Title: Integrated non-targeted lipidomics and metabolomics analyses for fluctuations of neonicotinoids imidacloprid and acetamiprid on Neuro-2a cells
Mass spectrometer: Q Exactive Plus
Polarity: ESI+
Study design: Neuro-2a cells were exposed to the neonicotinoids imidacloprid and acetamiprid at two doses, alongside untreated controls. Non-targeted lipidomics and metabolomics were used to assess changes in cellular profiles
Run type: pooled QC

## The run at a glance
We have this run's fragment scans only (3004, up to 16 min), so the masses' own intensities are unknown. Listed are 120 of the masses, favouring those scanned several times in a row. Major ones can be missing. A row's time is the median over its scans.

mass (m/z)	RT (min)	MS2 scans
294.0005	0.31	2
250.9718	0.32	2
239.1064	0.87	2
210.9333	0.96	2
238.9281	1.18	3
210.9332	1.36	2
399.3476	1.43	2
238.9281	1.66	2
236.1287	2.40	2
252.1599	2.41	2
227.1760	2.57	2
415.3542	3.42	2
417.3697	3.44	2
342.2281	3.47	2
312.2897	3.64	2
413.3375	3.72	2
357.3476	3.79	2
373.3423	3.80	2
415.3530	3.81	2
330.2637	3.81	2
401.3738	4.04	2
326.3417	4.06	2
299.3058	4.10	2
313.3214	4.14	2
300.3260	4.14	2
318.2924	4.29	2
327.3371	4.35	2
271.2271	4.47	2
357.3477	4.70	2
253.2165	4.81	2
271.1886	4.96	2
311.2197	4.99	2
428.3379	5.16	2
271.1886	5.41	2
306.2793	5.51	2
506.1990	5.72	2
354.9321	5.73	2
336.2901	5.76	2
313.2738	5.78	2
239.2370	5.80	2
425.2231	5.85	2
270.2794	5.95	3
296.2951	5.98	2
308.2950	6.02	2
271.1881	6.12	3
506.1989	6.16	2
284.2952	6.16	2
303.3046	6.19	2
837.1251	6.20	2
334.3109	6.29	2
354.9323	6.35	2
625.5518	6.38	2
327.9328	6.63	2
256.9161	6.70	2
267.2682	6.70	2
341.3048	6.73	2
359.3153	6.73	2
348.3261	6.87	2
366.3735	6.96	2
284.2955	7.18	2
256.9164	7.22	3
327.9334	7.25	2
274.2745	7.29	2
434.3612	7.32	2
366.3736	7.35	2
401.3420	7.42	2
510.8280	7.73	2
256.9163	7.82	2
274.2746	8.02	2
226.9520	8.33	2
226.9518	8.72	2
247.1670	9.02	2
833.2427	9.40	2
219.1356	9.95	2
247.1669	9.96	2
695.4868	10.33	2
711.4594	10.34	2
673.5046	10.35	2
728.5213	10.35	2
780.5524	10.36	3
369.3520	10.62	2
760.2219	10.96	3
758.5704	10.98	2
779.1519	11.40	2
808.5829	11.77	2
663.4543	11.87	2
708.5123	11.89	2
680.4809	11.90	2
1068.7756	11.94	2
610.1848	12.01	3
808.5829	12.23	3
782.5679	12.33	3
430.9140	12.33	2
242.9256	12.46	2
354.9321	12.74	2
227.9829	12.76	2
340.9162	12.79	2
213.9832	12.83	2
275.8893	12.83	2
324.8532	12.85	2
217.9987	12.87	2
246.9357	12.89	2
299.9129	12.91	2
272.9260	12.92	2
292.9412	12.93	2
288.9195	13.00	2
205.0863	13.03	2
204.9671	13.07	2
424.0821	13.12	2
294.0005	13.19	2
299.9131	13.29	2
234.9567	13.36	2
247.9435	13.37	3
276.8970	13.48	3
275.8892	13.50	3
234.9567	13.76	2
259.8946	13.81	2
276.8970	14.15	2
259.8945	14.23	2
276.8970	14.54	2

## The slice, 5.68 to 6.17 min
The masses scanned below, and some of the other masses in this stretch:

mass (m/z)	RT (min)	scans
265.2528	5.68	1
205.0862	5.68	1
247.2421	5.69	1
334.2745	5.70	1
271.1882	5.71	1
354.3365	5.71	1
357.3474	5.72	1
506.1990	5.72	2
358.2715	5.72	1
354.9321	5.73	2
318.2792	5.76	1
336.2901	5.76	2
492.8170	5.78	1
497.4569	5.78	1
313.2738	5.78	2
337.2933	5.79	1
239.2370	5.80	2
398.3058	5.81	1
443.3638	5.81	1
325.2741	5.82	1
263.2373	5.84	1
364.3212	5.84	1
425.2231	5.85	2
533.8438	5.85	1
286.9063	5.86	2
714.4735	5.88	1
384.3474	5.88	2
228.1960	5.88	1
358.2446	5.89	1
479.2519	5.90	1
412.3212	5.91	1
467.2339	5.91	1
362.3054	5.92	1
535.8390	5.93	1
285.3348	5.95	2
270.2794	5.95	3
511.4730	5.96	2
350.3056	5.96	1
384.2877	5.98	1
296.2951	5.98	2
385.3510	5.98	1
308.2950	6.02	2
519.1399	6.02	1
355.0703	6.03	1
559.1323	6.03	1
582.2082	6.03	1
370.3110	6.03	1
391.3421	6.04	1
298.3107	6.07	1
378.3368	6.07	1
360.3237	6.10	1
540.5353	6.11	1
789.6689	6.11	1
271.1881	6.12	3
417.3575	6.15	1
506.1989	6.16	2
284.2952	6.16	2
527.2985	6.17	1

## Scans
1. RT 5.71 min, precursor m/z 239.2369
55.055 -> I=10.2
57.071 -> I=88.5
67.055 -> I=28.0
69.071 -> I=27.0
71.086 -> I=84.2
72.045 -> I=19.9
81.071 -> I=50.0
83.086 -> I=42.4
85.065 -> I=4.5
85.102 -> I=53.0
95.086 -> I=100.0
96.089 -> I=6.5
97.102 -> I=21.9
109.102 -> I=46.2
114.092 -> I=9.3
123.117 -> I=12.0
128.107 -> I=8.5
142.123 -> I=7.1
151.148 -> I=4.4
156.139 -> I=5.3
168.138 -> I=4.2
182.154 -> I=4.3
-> The ion is C16H31O+. (p = 1.00).
Fragment ions: 151.148 C11H19+ (loss of C5H12O); 123.117 C9H15+; 109.102 C8H13+; 97.102 C7H13+; 95.086 C7H11+; 85.102 C6H13+; 85.065 C5H9O+; 83.086 C6H11+; 81.071 C6H9+; 71.086 C5H11+; 69.071 C5H9+; 67.055 C5H7+; 57.071 C4H9+; 55.055 C4H7+

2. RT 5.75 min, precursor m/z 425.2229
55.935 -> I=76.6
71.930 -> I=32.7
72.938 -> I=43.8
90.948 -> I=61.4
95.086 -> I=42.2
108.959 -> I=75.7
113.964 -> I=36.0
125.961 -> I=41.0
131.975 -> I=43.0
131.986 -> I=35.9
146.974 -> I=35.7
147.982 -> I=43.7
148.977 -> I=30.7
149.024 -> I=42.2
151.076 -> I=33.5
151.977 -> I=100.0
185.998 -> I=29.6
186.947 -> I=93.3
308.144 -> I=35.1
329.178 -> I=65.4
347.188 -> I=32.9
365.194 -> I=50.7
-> Small ions: 95.086 C7H11+. No confident formula. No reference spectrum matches.

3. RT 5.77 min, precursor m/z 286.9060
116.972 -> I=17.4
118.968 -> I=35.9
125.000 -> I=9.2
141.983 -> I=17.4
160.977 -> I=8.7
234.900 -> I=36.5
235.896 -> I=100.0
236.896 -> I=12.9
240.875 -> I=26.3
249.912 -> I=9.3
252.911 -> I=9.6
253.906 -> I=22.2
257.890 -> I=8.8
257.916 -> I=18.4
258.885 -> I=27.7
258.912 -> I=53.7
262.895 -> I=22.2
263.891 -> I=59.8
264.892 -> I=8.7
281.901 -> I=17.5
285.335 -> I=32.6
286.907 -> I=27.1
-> Reads as inorganic or metal-containing ion. (p = 0.80)

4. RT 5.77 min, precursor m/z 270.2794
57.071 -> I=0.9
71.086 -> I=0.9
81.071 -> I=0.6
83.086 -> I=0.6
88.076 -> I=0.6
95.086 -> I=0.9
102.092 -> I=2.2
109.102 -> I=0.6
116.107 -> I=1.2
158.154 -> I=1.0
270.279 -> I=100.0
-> Likely formula C17H35NO ([M+H]+, ion C17H36NO+). (p = 0.96).
Fragment ions: 270.279 precursor; 158.154 C9H20NO+; 116.107 C6H14NO+; 109.102 C8H13+; 102.092 C5H12NO+; 95.086 C7H11+; 88.076 C4H10NO+; 83.086 C6H11+; 81.071 C6H9+; 71.086 C5H11+; 57.071 C4H9+

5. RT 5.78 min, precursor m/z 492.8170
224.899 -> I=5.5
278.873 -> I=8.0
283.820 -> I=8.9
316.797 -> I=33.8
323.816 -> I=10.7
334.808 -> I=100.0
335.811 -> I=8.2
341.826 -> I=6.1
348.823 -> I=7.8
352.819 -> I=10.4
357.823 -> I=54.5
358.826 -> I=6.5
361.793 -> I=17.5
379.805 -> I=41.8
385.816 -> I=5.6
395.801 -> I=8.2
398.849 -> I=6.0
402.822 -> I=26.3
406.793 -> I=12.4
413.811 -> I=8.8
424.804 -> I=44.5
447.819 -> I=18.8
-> Reads as inorganic or metal-containing ion. (p = 0.80)

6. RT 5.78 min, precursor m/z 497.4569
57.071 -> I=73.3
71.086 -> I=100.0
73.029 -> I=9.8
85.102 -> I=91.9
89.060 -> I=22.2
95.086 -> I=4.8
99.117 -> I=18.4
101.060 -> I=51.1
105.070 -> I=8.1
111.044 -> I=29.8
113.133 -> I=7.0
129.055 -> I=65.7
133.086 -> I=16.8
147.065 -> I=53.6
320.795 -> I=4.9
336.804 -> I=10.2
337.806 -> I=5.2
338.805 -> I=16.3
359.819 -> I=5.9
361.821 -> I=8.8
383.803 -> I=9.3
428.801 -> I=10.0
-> Ion formula probably C31H61O4+. (p = 0.78).
Fragment ions: 147.065 C6H11O4+; 129.055 C6H9O3+; 113.133 C8H17+; 111.044 C6H7O2+; 105.070 C8H9+; 101.060 C5H9O2+; 99.117 C7H15+; 95.086 C7H11+; 85.102 C6H13+; 73.029 C3H5O2+; 71.086 C5H11+; 57.071 C4H9+

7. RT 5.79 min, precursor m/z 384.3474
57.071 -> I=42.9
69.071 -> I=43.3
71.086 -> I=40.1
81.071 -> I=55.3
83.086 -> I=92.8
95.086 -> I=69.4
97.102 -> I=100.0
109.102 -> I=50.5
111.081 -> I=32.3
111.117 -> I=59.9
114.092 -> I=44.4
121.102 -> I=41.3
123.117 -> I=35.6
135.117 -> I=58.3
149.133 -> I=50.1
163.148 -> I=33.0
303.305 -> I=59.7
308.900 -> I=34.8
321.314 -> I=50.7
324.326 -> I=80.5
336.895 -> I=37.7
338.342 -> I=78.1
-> Likely formula C23H45NO3 ([M+H]+, ion C23H46NO3+). (p = 0.96).
Fragment ions: 338.342 C22H44NO+ (loss of CH2O2); 324.326 C21H42NO+ (loss of C2H4O2); 303.305 C22H39+; 163.148 C12H19+; 149.133 C11H17+; 135.117 C10H15+; 123.117 C9H15+; 121.102 C9H13+; 114.092 C6H12NO+; 111.117 C8H15+; 111.081 C7H11O+; 109.102 C8H13+; 97.102 C7H13+; 95.086 C7H11+; 83.086 C6H11+; 81.071 C6H9+; 71.086 C5H11+; 69.071 C5H9+; 57.071 C4H9+

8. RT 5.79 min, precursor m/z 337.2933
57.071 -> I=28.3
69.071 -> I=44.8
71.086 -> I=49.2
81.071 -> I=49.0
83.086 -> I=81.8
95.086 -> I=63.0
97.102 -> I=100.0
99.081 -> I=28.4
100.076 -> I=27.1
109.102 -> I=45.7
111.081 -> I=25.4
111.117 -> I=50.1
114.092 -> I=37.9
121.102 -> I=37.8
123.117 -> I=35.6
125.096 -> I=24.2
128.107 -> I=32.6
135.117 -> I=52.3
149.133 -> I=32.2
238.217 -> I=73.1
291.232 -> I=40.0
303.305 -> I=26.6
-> Small ions: 149.133 C11H17+, 135.117 C10H15+, 123.117 C9H15+, 121.102 C9H13+, 114.092 C6H12NO+, 111.117 C8H15+, 111.081 C7H11O+, 109.102 C8H13+, 100.076 C5H10NO+, 99.081 C6H11O+, 97.102 C7H13+, 95.086 C7H11+, 83.086 C6H11+, 81.071 C6H9+, 71.086 C5H11+, 69.071 C5H9+, 57.071 C4H9+. No confident formula. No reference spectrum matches.

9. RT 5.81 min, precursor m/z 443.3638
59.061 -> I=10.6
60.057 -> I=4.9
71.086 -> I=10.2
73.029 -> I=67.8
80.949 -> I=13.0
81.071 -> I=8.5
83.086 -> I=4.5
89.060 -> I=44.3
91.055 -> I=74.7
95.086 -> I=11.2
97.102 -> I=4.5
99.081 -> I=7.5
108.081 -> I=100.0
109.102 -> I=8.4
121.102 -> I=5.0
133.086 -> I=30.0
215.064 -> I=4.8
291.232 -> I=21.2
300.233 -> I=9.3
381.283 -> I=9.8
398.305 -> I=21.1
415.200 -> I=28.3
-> Small ions: 109.102 C8H13+, 108.081 C7H10N+, 99.081 C6H11O+, 95.086 C7H11+, 91.055 C7H7+, 89.060 C4H9O2+, 81.071 C6H9+, 73.029 C3H5O2+, 71.086 C5H11+, 59.061 C2H7N2+. No confident formula. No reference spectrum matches.

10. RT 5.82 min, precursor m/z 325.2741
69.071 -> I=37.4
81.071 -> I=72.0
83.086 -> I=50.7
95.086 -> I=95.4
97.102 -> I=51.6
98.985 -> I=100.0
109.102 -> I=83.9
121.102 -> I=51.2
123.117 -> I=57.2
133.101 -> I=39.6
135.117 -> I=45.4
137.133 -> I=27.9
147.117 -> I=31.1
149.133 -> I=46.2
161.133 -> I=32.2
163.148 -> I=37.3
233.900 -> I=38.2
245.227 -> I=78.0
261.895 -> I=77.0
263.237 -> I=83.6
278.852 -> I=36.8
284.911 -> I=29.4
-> The ion is C20H37O3+. (p = 0.99).
Fragment ions: 263.237 C18H31O+ (loss of C2H6O2); 245.227 C18H29+; 163.148 C12H19+; 161.133 C12H17+; 149.133 C11H17+; 147.117 C11H15+; 137.133 C10H17+; 135.117 C10H15+; 133.101 C10H13+; 123.117 C9H15+; 121.102 C9H13+; 109.102 C8H13+; 97.102 C7H13+; 95.086 C7H11+; 83.086 C6H11+; 81.071 C6H9+; 69.071 C5H9+

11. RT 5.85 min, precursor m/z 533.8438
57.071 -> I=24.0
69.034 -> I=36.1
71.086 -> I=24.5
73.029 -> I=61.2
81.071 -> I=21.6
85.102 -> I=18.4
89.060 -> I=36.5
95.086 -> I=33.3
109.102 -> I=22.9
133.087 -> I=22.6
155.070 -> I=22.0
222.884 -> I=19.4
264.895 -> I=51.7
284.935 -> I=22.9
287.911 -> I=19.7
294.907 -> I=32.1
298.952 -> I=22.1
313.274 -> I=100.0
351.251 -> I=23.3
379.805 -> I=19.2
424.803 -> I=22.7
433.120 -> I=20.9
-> Reads as inorganic or metal-containing ion. A better scan would help confirm this. (p = 0.78)

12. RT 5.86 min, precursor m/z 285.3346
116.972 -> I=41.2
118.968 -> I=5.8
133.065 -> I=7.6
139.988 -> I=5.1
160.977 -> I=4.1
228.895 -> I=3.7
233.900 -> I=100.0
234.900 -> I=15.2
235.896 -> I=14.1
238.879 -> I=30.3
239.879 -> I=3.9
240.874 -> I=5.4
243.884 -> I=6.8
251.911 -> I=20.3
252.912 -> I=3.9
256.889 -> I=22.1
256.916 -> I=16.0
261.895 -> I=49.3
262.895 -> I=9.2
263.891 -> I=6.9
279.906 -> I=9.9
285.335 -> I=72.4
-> Reads as inorganic or metal-containing ion. (p = 0.80)

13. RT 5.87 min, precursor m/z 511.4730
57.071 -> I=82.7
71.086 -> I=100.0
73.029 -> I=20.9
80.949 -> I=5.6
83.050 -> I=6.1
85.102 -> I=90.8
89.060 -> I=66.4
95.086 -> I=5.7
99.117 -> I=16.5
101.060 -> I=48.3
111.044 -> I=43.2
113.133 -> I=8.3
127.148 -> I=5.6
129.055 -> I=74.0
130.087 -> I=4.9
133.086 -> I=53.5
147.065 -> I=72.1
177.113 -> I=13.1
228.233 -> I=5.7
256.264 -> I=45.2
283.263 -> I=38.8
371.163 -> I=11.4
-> The ion is C32H63O4+. A better scan would help confirm this. (p = 0.96).
Fragment ions: 283.263 C18H35O2+; 147.065 C6H11O4+; 129.055 C6H9O3+; 127.148 C9H19+; 113.133 C8H17+; 111.044 C6H7O2+; 101.060 C5H9O2+; 99.117 C7H15+; 95.086 C7H11+; 85.102 C6H13+; 83.050 C5H7O+; 73.029 C3H5O2+; 71.086 C5H11+; 57.071 C4H9+

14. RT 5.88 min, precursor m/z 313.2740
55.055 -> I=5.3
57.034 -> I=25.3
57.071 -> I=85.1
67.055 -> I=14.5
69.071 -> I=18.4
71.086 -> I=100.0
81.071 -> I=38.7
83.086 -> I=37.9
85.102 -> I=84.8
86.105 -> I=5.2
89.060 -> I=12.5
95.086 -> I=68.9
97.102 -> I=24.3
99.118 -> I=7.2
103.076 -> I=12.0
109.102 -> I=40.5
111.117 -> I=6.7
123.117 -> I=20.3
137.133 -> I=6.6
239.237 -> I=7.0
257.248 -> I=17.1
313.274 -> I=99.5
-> The ion is C19H37O3+. (p = 1.00). Likely class: Glycerolipids.
Fragment ions: 313.274 precursor; 257.248 C16H33O2+ (loss of C3H4O); 239.237 C16H31O+ (loss of C3H6O2); 137.133 C10H17+; 123.117 C9H15+; 111.117 C8H15+; 109.102 C8H13+; 103.076 C5H11O2+; 99.118 C7H15+; 97.102 C7H13+; 95.086 C7H11+; 85.102 C6H13+; 83.086 C6H11+; 81.071 C6H9+; 71.086 C5H11+; 69.071 C5H9+; 67.055 C5H7+; 57.071 C4H9+; 57.034 C3H5O+; 55.055 C4H7+

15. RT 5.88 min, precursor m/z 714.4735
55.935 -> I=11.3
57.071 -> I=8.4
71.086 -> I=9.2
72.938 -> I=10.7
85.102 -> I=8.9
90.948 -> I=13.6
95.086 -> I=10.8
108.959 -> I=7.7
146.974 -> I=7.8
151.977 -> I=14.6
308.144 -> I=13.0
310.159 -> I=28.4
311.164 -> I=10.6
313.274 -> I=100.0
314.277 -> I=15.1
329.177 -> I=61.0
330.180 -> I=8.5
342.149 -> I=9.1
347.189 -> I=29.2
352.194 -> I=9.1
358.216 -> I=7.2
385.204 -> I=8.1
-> Small ions: 95.086 C7H11+, 85.102 C6H13+, 71.086 C5H11+, 57.071 C4H9+. No confident formula. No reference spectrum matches.

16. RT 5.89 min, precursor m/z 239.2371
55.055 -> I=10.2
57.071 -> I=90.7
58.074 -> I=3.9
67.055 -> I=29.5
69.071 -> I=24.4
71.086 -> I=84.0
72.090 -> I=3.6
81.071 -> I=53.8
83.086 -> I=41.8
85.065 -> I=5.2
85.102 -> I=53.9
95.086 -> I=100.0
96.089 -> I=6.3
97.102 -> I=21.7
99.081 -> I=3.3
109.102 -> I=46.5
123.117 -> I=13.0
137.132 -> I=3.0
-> The ion is C16H31O+. (p = 1.00).
Fragment ions: 123.117 C9H15+; 109.102 C8H13+; 97.102 C7H13+; 95.086 C7H11+; 85.102 C6H13+; 85.065 C5H9O+; 83.086 C6H11+; 81.071 C6H9+; 71.086 C5H11+; 69.071 C5H9+; 67.055 C5H7+; 57.071 C4H9+; 55.055 C4H7+

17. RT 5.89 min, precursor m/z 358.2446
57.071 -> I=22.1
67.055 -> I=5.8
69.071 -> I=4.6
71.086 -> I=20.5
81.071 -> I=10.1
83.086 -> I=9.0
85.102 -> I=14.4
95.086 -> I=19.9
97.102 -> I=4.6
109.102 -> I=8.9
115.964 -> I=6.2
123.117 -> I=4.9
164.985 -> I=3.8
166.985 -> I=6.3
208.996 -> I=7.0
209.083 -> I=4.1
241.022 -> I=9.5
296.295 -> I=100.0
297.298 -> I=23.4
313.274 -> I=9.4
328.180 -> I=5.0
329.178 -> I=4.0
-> Small ions: 109.102 C8H13+, 95.086 C7H11+, 85.102 C6H13+, 83.086 C6H11+, 81.071 C6H9+, 71.086 C5H11+, 67.055 C5H7+, 57.071 C4H9+. No confident formula. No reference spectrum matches.

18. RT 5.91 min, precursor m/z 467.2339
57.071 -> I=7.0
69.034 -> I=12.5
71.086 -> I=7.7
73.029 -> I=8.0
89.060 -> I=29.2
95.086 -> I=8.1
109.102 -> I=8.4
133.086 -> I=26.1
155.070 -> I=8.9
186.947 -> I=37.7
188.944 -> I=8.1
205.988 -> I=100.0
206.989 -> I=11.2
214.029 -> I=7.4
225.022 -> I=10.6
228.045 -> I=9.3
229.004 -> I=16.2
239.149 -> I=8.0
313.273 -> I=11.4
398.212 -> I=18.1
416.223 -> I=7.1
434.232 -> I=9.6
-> Small ions: 109.102 C8H13+, 95.086 C7H11+, 89.060 C4H9O2+, 73.029 C3H5O2+, 71.086 C5H11+, 69.034 C4H5O+, 57.071 C4H9+. No confident formula. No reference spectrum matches.

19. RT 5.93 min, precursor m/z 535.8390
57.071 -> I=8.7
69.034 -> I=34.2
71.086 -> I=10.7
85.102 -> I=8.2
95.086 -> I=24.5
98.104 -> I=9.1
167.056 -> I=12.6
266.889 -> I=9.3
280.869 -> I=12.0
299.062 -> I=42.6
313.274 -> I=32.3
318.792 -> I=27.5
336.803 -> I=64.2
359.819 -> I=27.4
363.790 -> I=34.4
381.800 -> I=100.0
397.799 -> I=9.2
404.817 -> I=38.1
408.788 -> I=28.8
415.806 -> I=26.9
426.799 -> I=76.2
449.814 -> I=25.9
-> Reads as inorganic or metal-containing ion. (p = 0.80)

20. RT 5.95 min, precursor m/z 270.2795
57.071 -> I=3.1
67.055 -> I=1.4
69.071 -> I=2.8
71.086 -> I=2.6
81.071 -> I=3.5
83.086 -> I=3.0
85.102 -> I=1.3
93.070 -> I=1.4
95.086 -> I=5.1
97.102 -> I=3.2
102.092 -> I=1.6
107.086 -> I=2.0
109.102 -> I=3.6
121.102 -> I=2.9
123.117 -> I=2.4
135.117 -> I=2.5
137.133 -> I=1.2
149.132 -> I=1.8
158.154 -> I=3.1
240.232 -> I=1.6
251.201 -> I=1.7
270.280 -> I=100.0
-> Ion formula probably C17H36NO+. (p = 0.88).
Fragment ions: 270.280 precursor; 240.232 C15H30NO+ (loss of C2H6); 158.154 C9H20NO+; 137.133 C10H17+; 135.117 C10H15+; 123.117 C9H15+; 121.102 C9H13+; 109.102 C8H13+; 107.086 C8H11+; 102.092 C5H12NO+; 97.102 C7H13+; 95.086 C7H11+; 93.070 C7H9+; 85.102 C6H13+; 83.086 C6H11+; 81.071 C6H9+; 71.086 C5H11+; 69.071 C5H9+; 67.055 C5H7+; 57.071 C4H9+

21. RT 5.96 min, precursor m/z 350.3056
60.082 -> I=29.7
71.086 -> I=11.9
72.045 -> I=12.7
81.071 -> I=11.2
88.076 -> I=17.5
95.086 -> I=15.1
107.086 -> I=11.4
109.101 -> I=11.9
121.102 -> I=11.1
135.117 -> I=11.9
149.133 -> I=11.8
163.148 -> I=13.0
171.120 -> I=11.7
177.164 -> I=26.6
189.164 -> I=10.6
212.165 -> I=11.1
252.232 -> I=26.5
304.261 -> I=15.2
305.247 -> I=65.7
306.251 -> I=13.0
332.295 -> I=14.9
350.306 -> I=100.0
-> The ion is C22H40NO2+. (p = 0.98).
Fragment ions: 350.306 precursor; 332.295 C22H38NO+ (loss of H2O); 305.247 C20H33O2+ (loss of C2H7N); 252.232 C16H30NO+ (loss of C6H10O); 212.165 C12H22NO2+; 189.164 C14H21+; 177.164 C13H21+; 163.148 C12H19+; 149.133 C11H17+; 135.117 C10H15+; 121.102 C9H13+; 109.101 C8H13+; 107.086 C8H11+; 95.086 C7H11+; 88.076 C4H10NO+; 81.071 C6H9+; 72.045 C3H6NO+; 71.086 C5H11+; 60.082 C3H10N+

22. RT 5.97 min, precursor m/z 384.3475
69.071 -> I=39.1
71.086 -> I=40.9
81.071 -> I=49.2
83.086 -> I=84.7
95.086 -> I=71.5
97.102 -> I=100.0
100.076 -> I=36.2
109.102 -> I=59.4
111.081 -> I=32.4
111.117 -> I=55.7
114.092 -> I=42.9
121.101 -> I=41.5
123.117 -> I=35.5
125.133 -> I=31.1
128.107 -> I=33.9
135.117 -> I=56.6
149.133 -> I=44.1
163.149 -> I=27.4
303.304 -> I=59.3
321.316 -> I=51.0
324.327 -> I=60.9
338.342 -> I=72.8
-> Likely formula C23H45NO3 ([M+H]+, ion C23H46NO3+). (p = 0.96).
Fragment ions: 338.342 C22H44NO+ (loss of CH2O2); 324.327 C21H42NO+ (loss of C2H4O2); 321.316 C22H41O+ (loss of CH5NO2); 303.304 C22H39+; 163.149 C12H19+; 149.133 C11H17+; 135.117 C10H15+; 128.107 C7H14NO+; 125.133 C9H17+; 123.117 C9H15+; 121.101 C9H13+; 114.092 C6H12NO+; 111.117 C8H15+; 111.081 C7H11O+; 109.102 C8H13+; 100.076 C5H10NO+; 97.102 C7H13+; 95.086 C7H11+; 83.086 C6H11+; 81.071 C6H9+; 71.086 C5H11+; 69.071 C5H9+

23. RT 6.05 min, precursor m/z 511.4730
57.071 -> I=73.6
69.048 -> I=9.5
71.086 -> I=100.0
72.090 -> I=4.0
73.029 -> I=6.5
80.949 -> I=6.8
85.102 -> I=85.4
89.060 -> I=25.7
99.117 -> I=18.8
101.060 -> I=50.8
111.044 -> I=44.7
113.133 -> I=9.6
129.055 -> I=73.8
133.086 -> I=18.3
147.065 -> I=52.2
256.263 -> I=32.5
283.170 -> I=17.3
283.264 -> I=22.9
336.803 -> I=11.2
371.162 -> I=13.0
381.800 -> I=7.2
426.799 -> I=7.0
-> The ion is C32H63O4+. (p = 0.98).
Fragment ions: 283.264 C18H35O2+; 147.065 C6H11O4+; 129.055 C6H9O3+; 113.133 C8H17+; 111.044 C6H7O2+; 101.060 C5H9O2+; 99.117 C7H15+; 85.102 C6H13+; 73.029 C3H5O2+; 71.086 C5H11+; 57.071 C4H9+

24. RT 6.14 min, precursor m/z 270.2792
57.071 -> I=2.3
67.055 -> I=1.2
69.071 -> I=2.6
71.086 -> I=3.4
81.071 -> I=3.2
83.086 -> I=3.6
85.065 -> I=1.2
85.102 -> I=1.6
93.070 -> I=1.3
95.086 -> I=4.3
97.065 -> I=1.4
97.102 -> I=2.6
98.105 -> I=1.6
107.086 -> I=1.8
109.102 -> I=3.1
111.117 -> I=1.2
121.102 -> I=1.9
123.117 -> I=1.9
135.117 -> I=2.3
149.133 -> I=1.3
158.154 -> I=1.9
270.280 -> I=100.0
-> Ion formula probably C17H36NO+. (p = 0.86).
Fragment ions: 270.280 precursor; 158.154 C9H20NO+; 135.117 C10H15+; 123.117 C9H15+; 121.102 C9H13+; 111.117 C8H15+; 109.102 C8H13+; 107.086 C8H11+; 97.102 C7H13+; 97.065 C6H9O+; 95.086 C7H11+; 93.070 C7H9+; 85.102 C6H13+; 85.065 C5H9O+; 83.086 C6H11+; 81.071 C6H9+; 71.086 C5H11+; 69.071 C5H9+; 67.055 C5H7+; 57.071 C4H9+

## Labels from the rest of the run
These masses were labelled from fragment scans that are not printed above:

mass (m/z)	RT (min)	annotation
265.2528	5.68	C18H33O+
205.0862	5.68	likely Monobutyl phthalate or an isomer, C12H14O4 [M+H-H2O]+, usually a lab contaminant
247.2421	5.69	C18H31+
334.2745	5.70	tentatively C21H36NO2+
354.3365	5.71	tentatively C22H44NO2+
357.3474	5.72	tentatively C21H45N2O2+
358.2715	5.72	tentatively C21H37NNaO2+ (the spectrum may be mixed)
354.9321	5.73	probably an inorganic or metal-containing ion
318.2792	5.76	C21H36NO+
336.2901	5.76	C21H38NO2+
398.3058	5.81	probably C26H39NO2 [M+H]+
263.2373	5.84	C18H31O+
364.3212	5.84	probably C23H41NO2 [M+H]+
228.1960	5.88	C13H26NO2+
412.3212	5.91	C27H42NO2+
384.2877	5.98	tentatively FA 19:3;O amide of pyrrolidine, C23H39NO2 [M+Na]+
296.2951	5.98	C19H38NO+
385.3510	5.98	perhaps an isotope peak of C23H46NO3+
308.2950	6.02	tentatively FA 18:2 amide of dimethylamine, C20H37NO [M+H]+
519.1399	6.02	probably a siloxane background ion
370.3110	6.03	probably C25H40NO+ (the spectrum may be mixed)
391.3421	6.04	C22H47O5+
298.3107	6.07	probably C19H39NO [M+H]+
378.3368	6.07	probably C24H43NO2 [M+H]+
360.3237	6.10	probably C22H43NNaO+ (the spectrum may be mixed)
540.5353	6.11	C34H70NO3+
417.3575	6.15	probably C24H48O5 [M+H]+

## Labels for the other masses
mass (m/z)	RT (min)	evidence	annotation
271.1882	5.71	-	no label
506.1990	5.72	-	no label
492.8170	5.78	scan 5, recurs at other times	probably an inorganic or metal-containing ion (perhaps background, or a peak's tail)
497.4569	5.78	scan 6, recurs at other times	tentatively C31H61O4+ (perhaps background, or a peak's tail)
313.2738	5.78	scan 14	C19H37O3+
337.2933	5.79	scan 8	no label
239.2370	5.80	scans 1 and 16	C16H31O+
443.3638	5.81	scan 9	no label
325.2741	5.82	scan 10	C20H37O3+
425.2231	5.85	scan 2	no label
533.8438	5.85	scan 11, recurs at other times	probably an inorganic or metal-containing ion (perhaps background, or a peak's tail)
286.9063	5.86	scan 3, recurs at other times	probably an inorganic or metal-containing ion (perhaps background, or a peak's tail)
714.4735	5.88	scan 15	no label
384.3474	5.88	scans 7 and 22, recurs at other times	probably C23H45NO3 [M+H]+ (perhaps background, or a peak's tail)
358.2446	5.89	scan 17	no label
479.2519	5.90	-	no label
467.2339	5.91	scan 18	no label
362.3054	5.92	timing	probably [M+H]+ of the molecule that gives 384.2877 (tentatively FA 19:3;O amide of pyrrolidine)
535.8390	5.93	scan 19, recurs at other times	probably an inorganic or metal-containing ion (perhaps background, or a peak's tail)
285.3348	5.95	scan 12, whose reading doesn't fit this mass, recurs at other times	no label (perhaps background, or a peak's tail)
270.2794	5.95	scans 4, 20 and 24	probably C17H35NO [M+H]+
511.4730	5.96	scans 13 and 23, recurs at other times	probably C32H63O4+ (perhaps background, or a peak's tail)
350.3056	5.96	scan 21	C22H40NO2+
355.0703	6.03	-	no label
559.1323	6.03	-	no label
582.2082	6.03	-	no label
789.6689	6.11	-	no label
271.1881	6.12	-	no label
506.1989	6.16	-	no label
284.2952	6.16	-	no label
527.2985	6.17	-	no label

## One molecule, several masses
- At 5.98 min, 2 masses probably come from one molecule, tentatively FA 19:3;O amide of pyrrolidine (C23H39NO2): 384.2877 [M+Na]+ and 362.3054 [M+H]+.